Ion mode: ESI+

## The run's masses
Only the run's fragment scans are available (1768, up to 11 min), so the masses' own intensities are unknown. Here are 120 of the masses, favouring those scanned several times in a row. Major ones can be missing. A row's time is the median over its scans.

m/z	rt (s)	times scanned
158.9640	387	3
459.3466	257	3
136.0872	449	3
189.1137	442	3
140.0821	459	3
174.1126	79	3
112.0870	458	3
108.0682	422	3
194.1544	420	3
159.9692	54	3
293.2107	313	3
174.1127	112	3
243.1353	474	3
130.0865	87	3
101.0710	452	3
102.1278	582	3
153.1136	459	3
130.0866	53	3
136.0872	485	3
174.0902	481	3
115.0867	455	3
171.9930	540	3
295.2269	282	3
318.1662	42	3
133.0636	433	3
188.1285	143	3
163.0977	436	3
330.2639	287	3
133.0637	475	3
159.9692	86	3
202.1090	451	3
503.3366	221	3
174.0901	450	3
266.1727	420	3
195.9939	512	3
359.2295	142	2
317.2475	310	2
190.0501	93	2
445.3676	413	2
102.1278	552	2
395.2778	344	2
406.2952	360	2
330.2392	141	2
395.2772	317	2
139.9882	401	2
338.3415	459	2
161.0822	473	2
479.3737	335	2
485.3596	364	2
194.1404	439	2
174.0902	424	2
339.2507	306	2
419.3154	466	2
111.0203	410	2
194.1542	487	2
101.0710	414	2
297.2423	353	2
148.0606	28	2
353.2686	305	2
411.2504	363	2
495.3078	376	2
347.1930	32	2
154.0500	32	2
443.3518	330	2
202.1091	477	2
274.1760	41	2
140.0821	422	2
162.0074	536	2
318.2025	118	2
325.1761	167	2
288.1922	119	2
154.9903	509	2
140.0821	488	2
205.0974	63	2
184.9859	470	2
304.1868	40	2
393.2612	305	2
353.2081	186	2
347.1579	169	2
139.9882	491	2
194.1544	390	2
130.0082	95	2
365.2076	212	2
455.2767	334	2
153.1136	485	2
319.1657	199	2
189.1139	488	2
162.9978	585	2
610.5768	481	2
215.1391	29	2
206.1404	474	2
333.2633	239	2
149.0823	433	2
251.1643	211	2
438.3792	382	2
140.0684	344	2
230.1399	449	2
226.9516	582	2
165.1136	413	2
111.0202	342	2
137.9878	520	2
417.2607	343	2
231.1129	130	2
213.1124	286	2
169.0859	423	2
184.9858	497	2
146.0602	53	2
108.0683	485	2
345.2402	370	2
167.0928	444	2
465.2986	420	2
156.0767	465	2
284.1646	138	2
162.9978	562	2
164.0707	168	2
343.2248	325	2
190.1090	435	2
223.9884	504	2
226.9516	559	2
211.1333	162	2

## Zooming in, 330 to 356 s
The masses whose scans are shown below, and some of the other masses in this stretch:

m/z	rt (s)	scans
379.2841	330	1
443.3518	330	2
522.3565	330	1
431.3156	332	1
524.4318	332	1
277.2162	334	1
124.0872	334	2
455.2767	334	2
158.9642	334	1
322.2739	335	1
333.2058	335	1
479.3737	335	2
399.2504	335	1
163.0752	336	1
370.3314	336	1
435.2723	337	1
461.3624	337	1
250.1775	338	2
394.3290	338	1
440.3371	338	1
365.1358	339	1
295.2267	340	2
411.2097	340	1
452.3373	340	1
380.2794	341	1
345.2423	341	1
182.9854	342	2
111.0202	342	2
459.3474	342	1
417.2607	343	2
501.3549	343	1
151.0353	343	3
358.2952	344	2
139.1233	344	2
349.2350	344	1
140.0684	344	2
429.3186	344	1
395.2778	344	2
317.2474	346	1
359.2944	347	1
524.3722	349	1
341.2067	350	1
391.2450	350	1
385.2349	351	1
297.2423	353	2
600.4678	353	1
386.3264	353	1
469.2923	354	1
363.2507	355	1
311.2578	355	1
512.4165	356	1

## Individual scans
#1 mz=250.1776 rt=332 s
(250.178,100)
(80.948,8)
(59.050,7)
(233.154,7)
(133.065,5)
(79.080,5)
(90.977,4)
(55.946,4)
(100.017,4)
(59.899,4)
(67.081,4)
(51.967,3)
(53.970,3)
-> Composition C13H25NNaO2+; not identified further. Another ion of the same compound would help confirm this.

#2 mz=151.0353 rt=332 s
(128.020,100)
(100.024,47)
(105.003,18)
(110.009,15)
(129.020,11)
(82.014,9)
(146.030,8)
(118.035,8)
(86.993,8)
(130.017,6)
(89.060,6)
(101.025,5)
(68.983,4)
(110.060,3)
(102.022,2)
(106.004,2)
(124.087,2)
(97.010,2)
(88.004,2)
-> Reads as magnesium adduct ion (MgC5H7N2O2+). Confidence 0.79.

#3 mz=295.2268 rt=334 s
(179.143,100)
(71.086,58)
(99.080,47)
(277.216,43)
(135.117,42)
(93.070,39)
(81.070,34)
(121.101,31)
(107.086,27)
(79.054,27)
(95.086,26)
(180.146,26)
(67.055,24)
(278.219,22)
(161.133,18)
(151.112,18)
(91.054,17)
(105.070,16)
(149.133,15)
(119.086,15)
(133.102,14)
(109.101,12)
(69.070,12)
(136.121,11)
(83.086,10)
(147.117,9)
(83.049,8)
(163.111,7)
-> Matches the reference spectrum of FA 18:3;O: C18H30O3, ion [M+H]+. Only the carbons, unsaturation and extra oxygens of the chain are known. Class: fatty acid.
Peaks:
  67.055 C5H7+
  69.070 C5H9+
  71.086 C5H11+
  79.054 C6H7+
  81.070 C6H9+
  83.049 C5H7O+
  83.086 C6H11+
  91.054 C7H7+
  93.070 C7H9+
  95.086 C7H11+
  99.080 C6H11O+
  105.070 C8H9+
  107.086 C8H11+
  109.101 C8H13+
  119.086 C9H11+
  121.101 C9H13+
  133.102 C10H13+
  135.117 C10H15+
  147.117 C11H15+
  149.133 C11H17+
  151.112 C10H15O+
  161.133 C12H17+
  163.111 C11H15O+
  179.143 C12H19O+
  277.216 C18H29O2+ (H2O lost)

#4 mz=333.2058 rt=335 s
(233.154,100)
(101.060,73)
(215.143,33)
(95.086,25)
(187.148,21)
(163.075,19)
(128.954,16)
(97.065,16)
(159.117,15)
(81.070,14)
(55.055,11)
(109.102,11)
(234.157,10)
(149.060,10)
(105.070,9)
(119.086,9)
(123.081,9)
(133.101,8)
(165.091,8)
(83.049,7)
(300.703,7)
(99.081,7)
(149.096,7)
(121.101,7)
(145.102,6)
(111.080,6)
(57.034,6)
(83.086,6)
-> Ion C20H29O4+, likely [M+H]+ of C20H28O4; structure open. Confidence 0.97.
Peaks:
  55.055 C4H7+
  57.034 C3H5O+
  81.070 C6H9+
  83.049 C5H7O+
  83.086 C6H11+
  95.086 C7H11+
  97.065 C6H9O+
  99.081 C6H11O+
  101.060 C5H9O2+
  105.070 C8H9+
  109.102 C8H13+
  111.080 C7H11O+
  119.086 C9H11+
  121.101 C9H13+
  123.081 C8H11O+
  133.101 C10H13+
  145.102 C11H13+
  149.060 C9H9O2+
  149.096 C10H13O+
  159.117 C12H15+
  163.075 C10H11O2+
  165.091 C10H13O2+
  187.148 C14H19+
  215.143 C15H19O+
  233.154 C15H21O2+
Chance of each structure for C20H28O4 [M+H]+:
  CC=C(C)C(=O)OC1CCC(C)C2(C)CC3=C(CC12)OC(=O)C3C 0.06
  C=C1COC(=O)C12CC1CC(OC(=O)C(C)=CC)CC(C)C1(C)C2 0.05
  CC=C(C)C(=O)OC1CC(C)C2(C)CC3=C(C)C(=O)OC3CC2C1 0.05
  CC(C)=CC(=O)OC1CC(C)C2(C)CC3=C(C)C(=O)OC3CC2C1 0.05
  CC=C(C)C(=O)OC1CCC2CC3OC(=O)C(C)=C3CC2(C)C1C 0.05
  something else 0.74

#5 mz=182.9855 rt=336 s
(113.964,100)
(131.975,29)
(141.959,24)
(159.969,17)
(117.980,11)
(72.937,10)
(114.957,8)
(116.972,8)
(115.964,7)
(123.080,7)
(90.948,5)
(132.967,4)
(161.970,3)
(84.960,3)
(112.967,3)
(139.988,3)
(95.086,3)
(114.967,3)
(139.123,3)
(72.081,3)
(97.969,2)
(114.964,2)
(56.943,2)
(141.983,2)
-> Reads as inorganic or metal-containing ion. Confidence 0.80.

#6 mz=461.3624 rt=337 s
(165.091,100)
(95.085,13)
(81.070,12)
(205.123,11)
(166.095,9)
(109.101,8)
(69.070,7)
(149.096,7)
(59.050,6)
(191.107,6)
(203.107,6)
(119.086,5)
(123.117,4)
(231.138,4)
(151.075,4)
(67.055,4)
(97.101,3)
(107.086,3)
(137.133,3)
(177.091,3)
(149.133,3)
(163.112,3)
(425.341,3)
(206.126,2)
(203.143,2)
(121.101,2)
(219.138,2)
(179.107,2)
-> Composition C29H49O4+; not identified further. Confidence 1.00. Likely class: Prenol lipids.
Peaks:
  59.050 C3H7O+
  69.070 C5H9+
  81.070 C6H9+
  95.085 C7H11+
  109.101 C8H13+
  119.086 C9H11+
  123.117 C9H15+
  149.096 C10H13O+
  165.091 C10H13O2+
  191.107 C12H15O2+
  203.107 C13H15O2+
  205.123 C13H17O2+

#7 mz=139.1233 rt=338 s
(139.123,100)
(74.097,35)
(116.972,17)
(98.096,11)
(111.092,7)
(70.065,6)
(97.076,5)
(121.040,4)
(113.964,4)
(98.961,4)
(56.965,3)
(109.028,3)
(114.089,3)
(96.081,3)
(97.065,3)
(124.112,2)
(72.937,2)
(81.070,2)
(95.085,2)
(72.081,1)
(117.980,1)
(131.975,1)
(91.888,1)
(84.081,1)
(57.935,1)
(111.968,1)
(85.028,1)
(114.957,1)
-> Best ion formula, uncertain: C8H15N2+. This scan alone may not settle the call. Confidence 0.71.
Peaks:
  70.065 C4H8N+ (C4H7N lost)
  72.081 C4H10N+ (C4H5N lost)
  74.097 C4H12N+ (C4H3N lost)
  81.070 C6H9+ (C2H6N2 lost)
  95.085 C7H11+ (CH4N2 lost)
  96.081 C6H10N+ (C2H5N lost)
  97.076 C5H9N2+ (C3H6 lost)
  98.096 C6H12N+ (C2H3N lost)
  111.092 C6H11N2+ (C2H4 lost)
  139.123 precursor

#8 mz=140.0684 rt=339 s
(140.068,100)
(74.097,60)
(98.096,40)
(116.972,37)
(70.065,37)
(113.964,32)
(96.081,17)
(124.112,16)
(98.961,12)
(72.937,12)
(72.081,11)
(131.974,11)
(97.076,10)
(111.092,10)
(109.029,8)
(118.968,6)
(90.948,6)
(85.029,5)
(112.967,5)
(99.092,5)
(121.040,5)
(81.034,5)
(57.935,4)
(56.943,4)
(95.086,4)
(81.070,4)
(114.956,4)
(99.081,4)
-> By mass alone: 72.081 C4H10N+, 70.065 C4H8N+. Commonly read as 70.065 (proline immonium), though other structures fit.

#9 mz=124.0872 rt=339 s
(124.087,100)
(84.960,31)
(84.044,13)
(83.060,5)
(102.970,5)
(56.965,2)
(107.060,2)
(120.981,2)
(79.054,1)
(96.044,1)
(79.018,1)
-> Best ion formula, uncertain: C6H10N3+. The call may need more than this one scan.

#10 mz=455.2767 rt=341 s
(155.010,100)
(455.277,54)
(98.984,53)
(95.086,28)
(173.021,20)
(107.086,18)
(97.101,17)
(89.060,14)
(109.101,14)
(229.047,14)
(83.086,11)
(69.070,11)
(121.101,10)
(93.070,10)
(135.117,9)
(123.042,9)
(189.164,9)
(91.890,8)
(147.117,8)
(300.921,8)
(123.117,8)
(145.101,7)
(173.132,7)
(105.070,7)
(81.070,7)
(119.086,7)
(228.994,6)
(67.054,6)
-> Tentatively the lipid LPG O-15:1 (C21H43O8P, [M+H]+). Confidence 0.67.
Peaks:
  67.054 C5H7+
  69.070 C5H9+
  81.070 C6H9+
  83.086 C6H11+
  89.060 C4H9O2+
  93.070 C7H9+
  95.086 C7H11+
  97.101 C7H13+
  98.984 H4O4P+
  105.070 C8H9+
  107.086 C8H11+
  109.101 C8H13+
  119.086 C9H11+
  121.101 C9H13+
  123.117 C9H15+
  135.117 C10H15+
  145.101 C11H13+
  147.117 C11H15+
  155.010 C3H8O5P+
  173.021 C3H10O6P+
  173.132 C13H17+
  189.164 C14H21+
  229.047 C6H14O7P+
  455.277 precursor

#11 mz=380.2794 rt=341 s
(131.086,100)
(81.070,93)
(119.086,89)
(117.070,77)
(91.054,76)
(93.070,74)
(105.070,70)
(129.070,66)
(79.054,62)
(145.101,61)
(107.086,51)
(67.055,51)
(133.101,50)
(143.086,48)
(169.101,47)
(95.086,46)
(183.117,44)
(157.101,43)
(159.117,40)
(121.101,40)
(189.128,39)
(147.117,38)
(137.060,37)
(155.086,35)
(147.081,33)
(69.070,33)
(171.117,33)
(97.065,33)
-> Ion C22H38NO4+, likely [M+NH4]+ of C22H34O4; structure open. Confidence 0.95.
Peaks:
  67.055 C5H7+
  69.070 C5H9+
  79.054 C6H7+
  81.070 C6H9+
  91.054 C7H7+
  93.070 C7H9+
  95.086 C7H11+
  97.065 C6H9O+
  105.070 C8H9+
  107.086 C8H11+
  117.070 C9H9+
  119.086 C9H11+
  121.101 C9H13+
  129.070 C10H9+
  131.086 C10H11+
  133.101 C10H13+
  137.060 C8H9O2+
  143.086 C11H11+
  145.101 C11H13+
  147.081 C10H11O+
  147.117 C11H15+
  155.086 C12H11+
  157.101 C12H13+
  159.117 C12H15+
  169.101 C13H13+
  171.117 C13H15+
  183.117 C14H15+
  189.128 C13H17O+

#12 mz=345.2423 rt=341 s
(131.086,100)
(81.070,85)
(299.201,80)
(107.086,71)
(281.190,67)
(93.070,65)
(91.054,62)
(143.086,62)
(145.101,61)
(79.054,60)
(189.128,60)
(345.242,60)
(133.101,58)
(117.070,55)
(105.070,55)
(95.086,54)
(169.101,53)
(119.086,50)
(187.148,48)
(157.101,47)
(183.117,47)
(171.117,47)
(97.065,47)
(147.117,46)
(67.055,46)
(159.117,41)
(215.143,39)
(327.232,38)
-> Composition C22H33O3+; not identified further. Confidence 1.00.
Peaks:
  67.055 C5H7+
  79.054 C6H7+
  81.070 C6H9+
  91.054 C7H7+
  93.070 C7H9+
  95.086 C7H11+
  97.065 C6H9O+
  105.070 C8H9+
  107.086 C8H11+
  117.070 C9H9+
  119.086 C9H11+
  131.086 C10H11+
  133.101 C10H13+
  143.086 C11H11+
  145.101 C11H13+
  147.117 C11H15+
  157.101 C12H13+
  159.117 C12H15+
  169.101 C13H13+
  171.117 C13H15+
  183.117 C14H15+
  187.148 C14H19+
  189.128 C13H17O+
  215.143 C15H19O+
  281.190 C20H25O+
  299.201 C20H27O2+ (C2H6O lost)
  327.232 C22H31O2+ (H2O lost)
  345.242 precursor

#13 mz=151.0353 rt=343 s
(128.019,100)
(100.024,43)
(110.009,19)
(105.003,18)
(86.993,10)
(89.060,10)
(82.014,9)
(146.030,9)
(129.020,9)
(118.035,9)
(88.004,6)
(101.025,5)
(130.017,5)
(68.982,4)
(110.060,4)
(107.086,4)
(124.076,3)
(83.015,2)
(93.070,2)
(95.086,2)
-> Reads as magnesium adduct ion (MgC5H7N2O2+). Confidence 0.79.

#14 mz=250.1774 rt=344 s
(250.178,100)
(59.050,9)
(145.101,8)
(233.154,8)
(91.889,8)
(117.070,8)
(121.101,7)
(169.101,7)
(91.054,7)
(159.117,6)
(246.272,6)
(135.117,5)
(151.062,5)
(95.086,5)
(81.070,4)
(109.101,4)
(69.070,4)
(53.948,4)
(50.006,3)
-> Ion C13H25NNaO2+, likely [M+Na]+ of C13H25NO2; structure open. Another ion of the same compound would help confirm this. Confidence 0.77.
Peaks:
  59.050 C3H7O+
  69.070 C5H9+
  81.070 C6H9+
  91.054 C7H7+
  95.086 C7H11+
  109.101 C8H13+
  117.070 C9H9+
  121.101 C9H13+
  135.117 C10H15+
  145.101 C11H13+
  159.117 C12H15+
  250.178 precursor

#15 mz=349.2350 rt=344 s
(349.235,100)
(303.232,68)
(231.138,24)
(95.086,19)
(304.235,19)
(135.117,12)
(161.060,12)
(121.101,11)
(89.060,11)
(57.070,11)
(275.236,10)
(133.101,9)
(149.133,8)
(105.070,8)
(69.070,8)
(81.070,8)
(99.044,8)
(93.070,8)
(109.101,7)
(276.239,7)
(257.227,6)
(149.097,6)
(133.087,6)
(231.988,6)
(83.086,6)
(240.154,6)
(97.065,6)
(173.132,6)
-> Composition C19H34NaO4+; not identified further. Another ion of the same compound would help confirm this. Confidence 0.92.
Peaks:
  57.070 C4H9+
  69.070 C5H9+
  81.070 C6H9+
  83.086 C6H11+
  93.070 C7H9+
  95.086 C7H11+
  97.065 C6H9O+
  99.044 C5H7O2+
  105.070 C8H9+
  109.101 C8H13+
  121.101 C9H13+
  133.101 C10H13+
  135.117 C10H15+
  149.097 C10H13O+
  149.133 C11H17+
  173.132 C13H17+
  257.227 C19H29+
  275.236 C19H31O+
  349.235 precursor

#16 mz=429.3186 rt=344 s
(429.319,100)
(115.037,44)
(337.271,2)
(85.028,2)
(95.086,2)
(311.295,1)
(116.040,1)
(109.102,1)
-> Ion C22H46NaO6+, likely [M+Na]+ of C22H46O6; structure open. Confidence 0.74.
Peaks:
  85.028 C4H5O2+
  115.037 C3H8NaO3+
  429.319 precursor

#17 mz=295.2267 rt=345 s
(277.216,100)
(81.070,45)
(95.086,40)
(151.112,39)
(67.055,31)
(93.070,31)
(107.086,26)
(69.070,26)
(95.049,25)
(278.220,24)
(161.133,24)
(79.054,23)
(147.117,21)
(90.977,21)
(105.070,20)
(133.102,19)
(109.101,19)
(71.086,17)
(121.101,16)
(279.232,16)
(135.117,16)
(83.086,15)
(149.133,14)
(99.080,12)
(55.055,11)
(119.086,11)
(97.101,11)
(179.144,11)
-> Ion C18H31O3+, likely [M+H]+ of C18H30O3; structure open. Confidence 0.81. Likely class: Fatty Acyls.
Peaks:
  55.055 C4H7+
  67.055 C5H7+
  69.070 C5H9+
  71.086 C5H11+
  79.054 C6H7+
  81.070 C6H9+
  83.086 C6H11+
  93.070 C7H9+
  95.049 C6H7O+
  95.086 C7H11+
  97.101 C7H13+
  99.080 C6H11O+
  105.070 C8H9+
  107.086 C8H11+
  109.101 C8H13+
  119.086 C9H11+
  121.101 C9H13+
  133.102 C10H13+
  135.117 C10H15+
  147.117 C11H15+
  149.133 C11H17+
  151.112 C10H15O+
  161.133 C12H17+
  179.144 C12H19O+
  277.216 C18H29O2+ (H2O lost)

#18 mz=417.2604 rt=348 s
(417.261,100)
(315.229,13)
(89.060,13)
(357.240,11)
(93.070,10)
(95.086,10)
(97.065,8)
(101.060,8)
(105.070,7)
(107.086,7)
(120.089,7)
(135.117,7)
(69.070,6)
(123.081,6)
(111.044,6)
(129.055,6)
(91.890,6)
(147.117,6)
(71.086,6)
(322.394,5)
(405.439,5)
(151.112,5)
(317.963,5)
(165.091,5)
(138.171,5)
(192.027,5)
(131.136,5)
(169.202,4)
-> Ion C23H38NaO5+, likely [M+Na]+ of C23H38O5; structure open. This scan alone may not settle the call. Confidence 0.89.
Peaks:
  69.070 C5H9+
  71.086 C5H11+
  93.070 C7H9+
  95.086 C7H11+
  97.065 C6H9O+
  101.060 C5H9O2+
  105.070 C8H9+
  107.086 C8H11+
  111.044 C6H7O2+
  123.081 C8H11O+
  129.055 C6H9O3+
  135.117 C10H15+
  147.117 C11H15+
  151.112 C10H15O+
  165.091 C10H13O2+
  315.229 C19H32NaO2+
  357.240 C21H34NaO3+ (C2H4O2 lost)
  417.261 precursor

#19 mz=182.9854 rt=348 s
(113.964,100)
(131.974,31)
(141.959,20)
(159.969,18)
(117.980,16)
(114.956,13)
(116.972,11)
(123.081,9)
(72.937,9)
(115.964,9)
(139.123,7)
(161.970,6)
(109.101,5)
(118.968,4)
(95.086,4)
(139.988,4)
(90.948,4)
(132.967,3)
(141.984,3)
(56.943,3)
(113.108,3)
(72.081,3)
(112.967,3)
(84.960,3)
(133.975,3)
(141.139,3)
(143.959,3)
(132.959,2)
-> Reads as inorganic or metal-containing ion. Confidence 0.80.

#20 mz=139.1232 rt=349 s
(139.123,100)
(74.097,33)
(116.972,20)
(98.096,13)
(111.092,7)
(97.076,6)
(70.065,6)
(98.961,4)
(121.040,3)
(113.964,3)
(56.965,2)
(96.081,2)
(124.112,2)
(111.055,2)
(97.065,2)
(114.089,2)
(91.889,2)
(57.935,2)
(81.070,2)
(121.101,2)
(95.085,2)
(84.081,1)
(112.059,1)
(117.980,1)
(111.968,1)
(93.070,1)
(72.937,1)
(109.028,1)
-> Best ion formula, uncertain: C8H15N2+. This scan alone may not settle the call. Confidence 0.72.
Peaks:
  70.065 C4H8N+ (C4H7N lost)
  74.097 C4H12N+ (C4H3N lost)
  81.070 C6H9+ (C2H6N2 lost)
  84.081 C5H10N+ (C3H5N lost)
  95.085 C7H11+ (CH4N2 lost)
  96.081 C6H10N+ (C2H5N lost)
  97.076 C5H9N2+ (C3H6 lost)
  98.096 C6H12N+ (C2H3N lost)
  111.092 C6H11N2+ (C2H4 lost)
  139.123 precursor

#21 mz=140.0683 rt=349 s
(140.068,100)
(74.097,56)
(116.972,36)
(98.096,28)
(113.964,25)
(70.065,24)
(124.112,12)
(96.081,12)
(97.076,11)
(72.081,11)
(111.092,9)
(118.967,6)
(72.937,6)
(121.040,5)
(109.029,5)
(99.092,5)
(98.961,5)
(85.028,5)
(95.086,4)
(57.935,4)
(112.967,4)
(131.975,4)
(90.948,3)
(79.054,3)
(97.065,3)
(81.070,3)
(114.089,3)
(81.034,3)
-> By mass alone: 72.081 C4H10N+, 70.065 C4H8N+. Commonly read as 70.065 (proline immonium), though other structures fit.

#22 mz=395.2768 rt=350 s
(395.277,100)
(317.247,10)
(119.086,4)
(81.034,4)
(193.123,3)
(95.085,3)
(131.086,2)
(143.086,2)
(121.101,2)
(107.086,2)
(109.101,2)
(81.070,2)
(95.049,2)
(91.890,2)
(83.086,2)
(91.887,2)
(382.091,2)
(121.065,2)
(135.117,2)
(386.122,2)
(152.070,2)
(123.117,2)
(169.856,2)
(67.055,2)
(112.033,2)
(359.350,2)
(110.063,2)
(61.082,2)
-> Comes out with scan 18, and the two masses fit one molecule, C23H38O5, as [M+Na]+ there and [M+H]+ here. Without that clue: Likely the lipid MG 18:1;O (C21H40O5, [M+Na]+). Another ion of the same compound would help confirm this. Confidence 0.82.
Peaks:
  67.055 C5H7+
  81.034 C5H5O+
  81.070 C6H9+
  83.086 C6H11+
  95.049 C6H7O+
  95.085 C7H11+
  107.086 C8H11+
  109.101 C8H13+
  119.086 C9H11+
  121.065 C8H9O+
  121.101 C9H13+
  123.117 C9H15+
  131.086 C10H11+
  135.117 C10H15+
  143.086 C11H11+
  193.123 C12H17O2+
  317.247 C21H33O2+
  395.277 precursor

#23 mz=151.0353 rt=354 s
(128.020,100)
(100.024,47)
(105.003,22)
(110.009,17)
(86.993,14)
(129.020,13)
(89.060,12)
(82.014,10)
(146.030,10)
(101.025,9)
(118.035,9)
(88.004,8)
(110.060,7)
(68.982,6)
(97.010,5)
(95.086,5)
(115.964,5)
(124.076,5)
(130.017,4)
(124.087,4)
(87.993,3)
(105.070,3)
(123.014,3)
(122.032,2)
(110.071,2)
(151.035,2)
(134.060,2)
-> Reads as magnesium adduct ion (MgC5H7N2O2+). Confidence 0.79.

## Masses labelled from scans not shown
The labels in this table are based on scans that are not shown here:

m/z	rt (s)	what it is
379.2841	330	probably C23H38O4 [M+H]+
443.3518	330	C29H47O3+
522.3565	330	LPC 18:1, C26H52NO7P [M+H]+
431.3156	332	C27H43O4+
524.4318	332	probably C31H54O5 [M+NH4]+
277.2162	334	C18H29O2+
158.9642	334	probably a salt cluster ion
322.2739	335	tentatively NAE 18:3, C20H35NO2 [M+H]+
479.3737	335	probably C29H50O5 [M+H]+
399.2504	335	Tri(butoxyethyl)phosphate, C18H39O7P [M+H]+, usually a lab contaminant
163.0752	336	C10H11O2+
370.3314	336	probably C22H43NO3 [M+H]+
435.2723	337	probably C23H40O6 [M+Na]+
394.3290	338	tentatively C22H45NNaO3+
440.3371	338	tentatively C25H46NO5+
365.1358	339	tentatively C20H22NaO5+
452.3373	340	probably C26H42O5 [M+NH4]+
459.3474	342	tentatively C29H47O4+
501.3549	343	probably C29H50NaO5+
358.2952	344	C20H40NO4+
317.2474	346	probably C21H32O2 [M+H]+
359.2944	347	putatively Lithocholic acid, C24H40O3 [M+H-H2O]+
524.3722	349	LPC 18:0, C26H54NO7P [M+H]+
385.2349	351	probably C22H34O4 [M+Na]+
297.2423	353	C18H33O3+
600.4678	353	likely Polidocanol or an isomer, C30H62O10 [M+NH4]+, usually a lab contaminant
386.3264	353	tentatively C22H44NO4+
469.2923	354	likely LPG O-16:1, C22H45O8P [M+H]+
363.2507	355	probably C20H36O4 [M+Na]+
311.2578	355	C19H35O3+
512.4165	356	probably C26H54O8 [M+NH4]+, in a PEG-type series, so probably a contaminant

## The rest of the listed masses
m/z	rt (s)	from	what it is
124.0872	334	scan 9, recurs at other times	tentatively C6H10N3+ (perhaps background, or a peak's tail)
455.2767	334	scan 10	tentatively LPG O-15:1, C21H43O8P [M+H]+
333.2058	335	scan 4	probably C20H28O4 [M+H]+
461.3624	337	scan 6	C29H49O4+
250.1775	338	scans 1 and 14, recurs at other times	probably C13H25NO2 [M+Na]+ (perhaps background, or a peak's tail)
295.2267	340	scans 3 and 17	putatively FA 18:3;O, C18H30O3 [M+H]+
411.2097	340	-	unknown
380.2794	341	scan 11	probably C22H34O4 [M+NH4]+
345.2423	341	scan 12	C22H33O3+
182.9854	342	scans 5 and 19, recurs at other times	probably an inorganic or metal-containing ion (perhaps background, or a peak's tail)
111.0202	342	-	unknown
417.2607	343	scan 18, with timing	probably C23H38O5 [M+Na]+, though it may just be [M+2Na-H]+ of the molecule that gives 395.2778 (likely MG 18:1;O)
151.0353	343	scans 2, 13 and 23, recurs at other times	probably a magnesium adduct ion (perhaps background, or a peak's tail)
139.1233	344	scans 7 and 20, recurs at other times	tentatively C8H15N2+ (perhaps background, or a peak's tail)
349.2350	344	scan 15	probably C19H34NaO4+
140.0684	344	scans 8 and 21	unknown
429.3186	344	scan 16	probably C22H46O6 [M+Na]+
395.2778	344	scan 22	likely MG 18:1;O, C21H40O5 [M+Na]+
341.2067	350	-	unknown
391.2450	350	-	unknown